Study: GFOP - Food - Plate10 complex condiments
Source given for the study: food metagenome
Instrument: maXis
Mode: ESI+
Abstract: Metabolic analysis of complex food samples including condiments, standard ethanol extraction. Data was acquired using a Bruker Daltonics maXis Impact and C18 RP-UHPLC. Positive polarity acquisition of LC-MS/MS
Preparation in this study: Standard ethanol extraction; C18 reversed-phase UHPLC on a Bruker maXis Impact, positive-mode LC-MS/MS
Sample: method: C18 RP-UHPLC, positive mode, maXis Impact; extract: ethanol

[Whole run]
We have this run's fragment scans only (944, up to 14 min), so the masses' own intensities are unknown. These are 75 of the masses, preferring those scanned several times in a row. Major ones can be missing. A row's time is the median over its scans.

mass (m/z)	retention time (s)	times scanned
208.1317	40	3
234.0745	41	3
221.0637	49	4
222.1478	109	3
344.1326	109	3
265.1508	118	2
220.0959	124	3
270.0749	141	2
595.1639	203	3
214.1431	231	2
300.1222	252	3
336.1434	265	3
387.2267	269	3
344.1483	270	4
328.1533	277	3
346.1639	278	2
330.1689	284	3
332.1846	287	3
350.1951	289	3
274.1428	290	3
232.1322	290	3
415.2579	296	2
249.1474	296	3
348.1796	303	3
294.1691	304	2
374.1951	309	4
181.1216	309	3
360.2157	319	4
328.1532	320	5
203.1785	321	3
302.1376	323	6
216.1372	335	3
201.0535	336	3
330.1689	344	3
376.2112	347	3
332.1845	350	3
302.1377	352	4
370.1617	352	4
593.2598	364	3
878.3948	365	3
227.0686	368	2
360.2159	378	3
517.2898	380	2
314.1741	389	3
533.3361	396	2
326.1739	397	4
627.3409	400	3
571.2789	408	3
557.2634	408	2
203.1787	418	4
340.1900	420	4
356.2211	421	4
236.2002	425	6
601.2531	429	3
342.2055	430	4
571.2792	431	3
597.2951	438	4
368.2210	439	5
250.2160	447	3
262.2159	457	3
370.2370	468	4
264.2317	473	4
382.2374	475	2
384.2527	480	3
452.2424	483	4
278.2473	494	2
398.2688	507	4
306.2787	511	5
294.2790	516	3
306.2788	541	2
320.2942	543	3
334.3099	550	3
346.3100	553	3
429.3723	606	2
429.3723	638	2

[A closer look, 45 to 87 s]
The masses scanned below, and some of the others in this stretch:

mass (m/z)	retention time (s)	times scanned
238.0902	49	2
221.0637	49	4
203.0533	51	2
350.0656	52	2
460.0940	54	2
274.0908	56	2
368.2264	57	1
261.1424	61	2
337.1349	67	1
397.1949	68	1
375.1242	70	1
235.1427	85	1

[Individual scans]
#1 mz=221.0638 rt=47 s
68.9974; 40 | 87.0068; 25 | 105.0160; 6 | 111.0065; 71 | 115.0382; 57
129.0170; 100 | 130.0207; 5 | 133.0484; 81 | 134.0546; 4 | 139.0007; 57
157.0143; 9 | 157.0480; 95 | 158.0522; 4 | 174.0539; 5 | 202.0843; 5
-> C8H13O7+; most likely C8H12O7 as [M+H]+. No structure assigned.
Annotated peaks:
  68.9974 = C3HO2+
  87.0068 = C3H3O3+
  111.0065 = C5H3O3+
  115.0382 = C5H7O3+
  129.0170 = C5H5O4+ loss of C3H8O3
  133.0484 = C5H9O4+ loss of C3H4O3
  157.0480 = C7H9O4+ loss of CH2O2 + H2O
Candidates for C8H12O7 [M+H]+, with the chance of each:
  2-(2-ethoxy-2-oxoethyl)-2-hydroxybutanedioic acid, CCOC(=O)CC(O)(CC(=O)O)C(=O)O (0.40)
  Citronensauredimethylester, COC(=O)CC(O)(CC(=O)OC)C(=O)O (0.04)
  3-ethoxycarbonyl-3-hydroxypentanedioic acid, CCOC(=O)C(O)(CC(=O)O)CC(=O)O (0.03)
  none of these (0.53)

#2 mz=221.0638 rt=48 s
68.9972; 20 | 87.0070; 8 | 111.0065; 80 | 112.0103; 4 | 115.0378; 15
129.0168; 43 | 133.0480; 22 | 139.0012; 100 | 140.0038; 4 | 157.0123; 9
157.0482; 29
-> C8H13O7+; most likely C8H12O7 as [M+H]+. No structure assigned.
Annotated peaks:
  68.9972 = C3HO2+
  87.0070 = C3H3O3+
  111.0065 = C5H3O3+
  115.0378 = C5H7O3+
  129.0168 = C5H5O4+ loss of C3H8O3
  133.0480 = C5H9O4+ loss of C3H4O3
  157.0123 = C6H5O5+
  157.0482 = C7H9O4+ loss of CH2O2 + H2O
Candidates for C8H12O7 [M+H]+, with the chance of each:
  2-(2-ethoxy-2-oxoethyl)-2-hydroxybutanedioic acid, CCOC(=O)CC(O)(CC(=O)O)C(=O)O (0.40)
  Citronensauredimethylester, COC(=O)CC(O)(CC(=O)OC)C(=O)O (0.04)
  3-ethoxycarbonyl-3-hydroxypentanedioic acid, CCOC(=O)C(O)(CC(=O)O)CC(=O)O (0.03)
  none of these (0.53)

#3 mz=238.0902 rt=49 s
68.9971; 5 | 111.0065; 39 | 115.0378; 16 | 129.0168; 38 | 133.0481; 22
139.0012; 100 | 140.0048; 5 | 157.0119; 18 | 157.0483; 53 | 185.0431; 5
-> Comes out with scan 1, and the two masses fit one molecule, C8H12O7, as [M+H]+ there and [M+NH4]+ here. The ion is then C8H16NO7+.
Annotated peaks:
  68.9971 = C3HO2+
  111.0065 = C5H3O3+
  115.0378 = C5H7O3+
  129.0168 = C5H5O4+
  133.0481 = C5H9O4+
  157.0119 = C6H5O5+
  157.0483 = C7H9O4+
  185.0431 = C8H9O5+ loss of 2 H2O + NH3
Candidates for C8H12O7 [M+NH4]+, with the chance of each:
  2-(2-ethoxy-2-oxoethyl)-2-hydroxybutanedioic acid, CCOC(=O)CC(O)(CC(=O)O)C(=O)O (0.24)
  3-ethoxycarbonyl-3-hydroxypentanedioic acid, CCOC(=O)C(O)(CC(=O)O)CC(=O)O (0.06)
  none of these (0.70)

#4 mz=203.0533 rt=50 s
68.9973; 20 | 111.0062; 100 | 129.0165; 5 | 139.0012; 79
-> Appears at about the same time as scan 1, and together they fit one molecule, C8H12O7, as [M+H]+ there and [M+H-H2O]+ here. The ion is then C8H11O6+.
Annotated peaks:
  68.9973 = C3HO2+
  111.0062 = C5H3O3+ loss of C3H8O3

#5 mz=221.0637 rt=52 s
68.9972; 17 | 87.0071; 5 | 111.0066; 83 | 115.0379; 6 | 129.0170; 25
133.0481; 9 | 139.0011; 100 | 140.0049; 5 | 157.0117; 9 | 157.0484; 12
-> C8H13O7+; most likely C8H12O7 as [M+H]+. No structure assigned.
Annotated peaks:
  68.9972 = C3HO2+
  87.0071 = C3H3O3+
  111.0066 = C5H3O3+
  115.0379 = C5H7O3+
  129.0170 = C5H5O4+ loss of C3H8O3
  133.0481 = C5H9O4+ loss of C3H4O3
  157.0117 = C6H5O5+
  157.0484 = C7H9O4+ loss of CH2O2 + H2O
Candidates for C8H12O7 [M+H]+, with the chance of each:
  2-(2-ethoxy-2-oxoethyl)-2-hydroxybutanedioic acid, CCOC(=O)CC(O)(CC(=O)O)C(=O)O (0.40)
  Citronensauredimethylester, COC(=O)CC(O)(CC(=O)OC)C(=O)O (0.04)
  3-ethoxycarbonyl-3-hydroxypentanedioic acid, CCOC(=O)C(O)(CC(=O)O)CC(=O)O (0.03)
  none of these (0.53)

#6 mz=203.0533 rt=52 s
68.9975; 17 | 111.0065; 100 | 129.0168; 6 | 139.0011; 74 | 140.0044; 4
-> Elutes with scan 1, and together they fit one molecule, C8H12O7, as [M+H]+ there and [M+H-H2O]+ here. The ion is then C8H11O6+.
Annotated peaks:
  68.9975 = C3HO2+
  111.0065 = C5H3O3+ loss of C3H8O3
  129.0168 = C5H5O4+ loss of C3H6O2

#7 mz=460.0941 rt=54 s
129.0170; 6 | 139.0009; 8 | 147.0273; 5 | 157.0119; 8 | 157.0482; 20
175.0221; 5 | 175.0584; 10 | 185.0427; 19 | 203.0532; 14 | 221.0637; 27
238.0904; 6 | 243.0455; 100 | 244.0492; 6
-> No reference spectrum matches. Tentative formulas, best first: C13H23N3O13P+, score 0.09.

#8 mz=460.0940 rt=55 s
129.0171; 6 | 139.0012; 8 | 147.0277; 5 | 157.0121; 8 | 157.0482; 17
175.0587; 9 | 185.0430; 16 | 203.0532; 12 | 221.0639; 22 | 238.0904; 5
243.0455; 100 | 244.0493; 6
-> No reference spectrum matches. Tentative formulas, best first: C13H23N3O13P+, score 0.15.

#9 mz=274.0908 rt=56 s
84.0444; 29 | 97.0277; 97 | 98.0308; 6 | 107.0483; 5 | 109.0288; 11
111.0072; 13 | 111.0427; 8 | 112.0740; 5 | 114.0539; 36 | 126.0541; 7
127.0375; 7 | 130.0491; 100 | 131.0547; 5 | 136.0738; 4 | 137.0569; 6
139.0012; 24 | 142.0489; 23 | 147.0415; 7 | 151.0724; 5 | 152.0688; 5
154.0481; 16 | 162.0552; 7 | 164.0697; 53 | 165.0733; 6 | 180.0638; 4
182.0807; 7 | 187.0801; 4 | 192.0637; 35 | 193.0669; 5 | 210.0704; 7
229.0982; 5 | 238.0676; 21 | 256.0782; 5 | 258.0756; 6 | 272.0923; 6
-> C11H16NO7+; most likely C11H15NO7 as [M+H]+. No structure assigned. Likely class: Carboxylic acids and derivatives.
Annotated peaks:
  84.0444 = C4H6NO+
  97.0277 = C5H5O2+
  107.0483 = C7H7O+
  109.0288 = C6H5O2+
  111.0072 = C5H3O3+
  111.0427 = C6H7O2+
  114.0539 = C5H8NO2+
  126.0541 = C6H8NO2+
  127.0375 = C6H7O3+
  130.0491 = C5H8NO3+
  142.0489 = C6H8NO3+
  164.0697 = C9H10NO2+
  180.0638 = C9H10NO3+ loss of C2H6O4
  182.0807 = C9H12NO3+ loss of C2H4O4
  192.0637 = C10H10NO3+
Candidates for C11H17NO8 [M+H-H2O]+, with the chance of each:
  O=C(O)C1CCC(=O)N1CC1(O)OCC(O)C(O)C1O (0.08)
  N-Fructosyl pyroglutamate, O=C(O)C1CCC(=O)N1CC1(O)OC(CO)C(O)C1O (0.07)
  none of these (0.85)

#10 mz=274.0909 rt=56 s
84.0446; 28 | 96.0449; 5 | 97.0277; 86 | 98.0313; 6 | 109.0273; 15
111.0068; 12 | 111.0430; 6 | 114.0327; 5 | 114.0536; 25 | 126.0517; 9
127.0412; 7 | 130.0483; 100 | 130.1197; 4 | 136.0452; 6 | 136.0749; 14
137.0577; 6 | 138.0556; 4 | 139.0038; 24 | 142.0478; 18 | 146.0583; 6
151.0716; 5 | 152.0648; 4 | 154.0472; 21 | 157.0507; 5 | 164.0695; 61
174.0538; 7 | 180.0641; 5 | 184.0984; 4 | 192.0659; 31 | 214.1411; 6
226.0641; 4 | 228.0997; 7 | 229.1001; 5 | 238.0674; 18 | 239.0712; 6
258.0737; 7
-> C11H16NO7+; most likely C11H15NO7 as [M+H]+. No structure assigned. Likely class: Carboxylic acids and derivatives.
Annotated peaks:
  84.0446 = C4H6NO+
  96.0449 = C5H6NO+
  97.0277 = C5H5O2+
  109.0273 = C6H5O2+
  111.0068 = C5H3O3+
  111.0430 = C6H7O2+
  114.0536 = C5H8NO2+
  130.0483 = C5H8NO3+
  136.0749 = C8H10NO+
  164.0695 = C9H10NO2+
  174.0538 = C10H8NO2+
  180.0641 = C9H10NO3+ loss of C2H6O4
Candidates for C11H17NO8 [M+H-H2O]+, with the chance of each:
  O=C(O)C1CCC(=O)N1CC1(O)OCC(O)C(O)C1O (0.08)
  N-Fructosyl pyroglutamate, O=C(O)C1CCC(=O)N1CC1(O)OC(CO)C(O)C1O (0.07)
  none of these (0.85)

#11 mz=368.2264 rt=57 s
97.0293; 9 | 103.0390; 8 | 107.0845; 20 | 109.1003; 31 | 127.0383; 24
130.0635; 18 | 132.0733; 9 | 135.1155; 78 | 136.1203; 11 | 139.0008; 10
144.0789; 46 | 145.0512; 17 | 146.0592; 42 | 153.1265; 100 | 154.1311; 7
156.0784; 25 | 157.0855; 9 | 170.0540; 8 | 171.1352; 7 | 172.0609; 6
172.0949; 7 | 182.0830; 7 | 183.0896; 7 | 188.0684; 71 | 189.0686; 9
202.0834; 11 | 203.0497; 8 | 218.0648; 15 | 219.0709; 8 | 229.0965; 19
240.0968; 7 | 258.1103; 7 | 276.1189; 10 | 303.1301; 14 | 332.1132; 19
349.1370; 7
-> Best ion formula, uncertain: C16H34NO8+.
Annotated peaks:
  103.0390 = C4H7O3+
  107.0845 = C8H11+
  109.1003 = C8H13+
  127.0383 = C6H7O3+
  135.1155 = C10H15+
  153.1265 = C10H17O+
  157.0855 = C8H13O3+

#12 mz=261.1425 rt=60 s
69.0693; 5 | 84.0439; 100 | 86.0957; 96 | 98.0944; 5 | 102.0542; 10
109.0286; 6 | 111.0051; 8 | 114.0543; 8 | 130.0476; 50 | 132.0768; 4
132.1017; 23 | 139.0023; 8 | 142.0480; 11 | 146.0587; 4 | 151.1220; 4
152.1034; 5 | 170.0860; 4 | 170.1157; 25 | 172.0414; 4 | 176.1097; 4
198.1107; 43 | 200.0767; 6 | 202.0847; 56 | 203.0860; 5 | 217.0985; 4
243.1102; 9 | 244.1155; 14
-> [M+H]+ of C11H20N2O5; probably gamma-Glutamylleucine, CC(C)CC(NC(=O)CCC(N)C(=O)O)C(=O)O or a near isomer.
Annotated peaks:
  69.0693 = C5H9+
  84.0439 = C4H6NO+
  86.0957 = C5H12N+
  102.0542 = C4H8NO2+
  109.0286 = C6H5O2+
  114.0543 = C5H8NO2+
  132.1017 = C6H14NO2+
  146.0587 = C9H8NO+
  151.1220 = C9H15N2+
  198.1107 = C10H16NO3+ loss of CH5NO2
  244.1155 = C11H18NO5+ loss of NH3
Candidates for C11H20N2O5 [M+H]+, with the chance of each:
  gamma-Glutamylleucine, CC(C)CC(NC(=O)CCC(N)C(=O)O)C(=O)O (0.46)
  gamma-Glu-Ile, CCC(C)C(NC(=O)CCC(N)C(=O)O)C(=O)O (0.05)
  CC(C)CC(NC(CCC(N)=O)C(=O)O)C(=O)O (0.04)
  Glu-Leu, CC(C)CC(NC(=O)C(N)CCC(=O)O)C(=O)O (0.03)
  none of these (0.42)

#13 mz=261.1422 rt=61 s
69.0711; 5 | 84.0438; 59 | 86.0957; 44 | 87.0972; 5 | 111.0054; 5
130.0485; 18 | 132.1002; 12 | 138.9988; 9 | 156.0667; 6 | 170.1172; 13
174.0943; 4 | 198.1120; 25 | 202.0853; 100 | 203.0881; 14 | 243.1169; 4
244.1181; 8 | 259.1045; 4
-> Ion formula C11H21N2O5+; adduct and structure open. A better scan would help confirm this.
Annotated peaks:
  84.0438 = C4H6NO+
  86.0957 = C5H12N+
  130.0485 = C5H8NO3+
  170.1172 = C9H16NO2+ loss of C2H5NO3
  198.1120 = C10H16NO3+ loss of CH5NO2
  244.1181 = C11H18NO5+ loss of NH3

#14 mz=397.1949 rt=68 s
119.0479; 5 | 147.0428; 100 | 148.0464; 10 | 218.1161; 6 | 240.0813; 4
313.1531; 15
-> C19H29N2O7+; most likely C19H28N2O7 as [M+H]+. No structure assigned.
Annotated peaks:
  119.0479 = C8H7O+
  147.0428 = C9H7O2+
  218.1161 = C13H16NO2+
  313.1531 = C18H21N2O3+
Candidates for C19H28N2O7 [M+H]+, with the chance of each:
  O=C(C=Cc1ccc(O)cc1)NCCCCNCC(=O)C(O)C(O)C(O)CO (in silico) (0.22)
  none of these (0.78)

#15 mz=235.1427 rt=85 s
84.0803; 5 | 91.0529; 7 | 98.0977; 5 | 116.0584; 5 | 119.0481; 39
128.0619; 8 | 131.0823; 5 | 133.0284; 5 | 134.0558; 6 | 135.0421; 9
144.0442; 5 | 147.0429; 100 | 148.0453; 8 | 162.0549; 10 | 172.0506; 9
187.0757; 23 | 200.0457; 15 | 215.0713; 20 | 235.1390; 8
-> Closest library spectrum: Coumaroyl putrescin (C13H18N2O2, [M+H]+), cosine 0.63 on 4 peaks; too weak to name it. Tentative formulas, best first: C13H19N2O2+, score 0.35. Small ions: 91.0529 C7H7+.

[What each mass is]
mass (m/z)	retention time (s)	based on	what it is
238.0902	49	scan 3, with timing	probably [M+NH4]+ of the molecule that gives 221.0637 (C8H12O7)
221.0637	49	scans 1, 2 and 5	probably C8H12O7 [M+H]+
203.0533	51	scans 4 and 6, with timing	probably [M+H-H2O]+ of the molecule that gives 221.0637 (C8H12O7)
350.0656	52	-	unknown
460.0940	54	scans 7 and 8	unknown
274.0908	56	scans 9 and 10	probably C11H15NO7 [M+H]+
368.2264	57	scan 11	tentatively C16H34NO8+
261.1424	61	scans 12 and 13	likely gamma-Glutamylleucine or an isomer, C11H20N2O5 [M+H]+
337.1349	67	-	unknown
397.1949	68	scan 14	probably C19H28N2O7 [M+H]+
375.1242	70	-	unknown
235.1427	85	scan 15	unknown

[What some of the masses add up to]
- At 49 s, 3 masses probably come from one molecule, C8H12O7: 221.0637 [M+H]+, 238.0902 [M+NH4]+ and 203.0533 [M+H-H2O]+.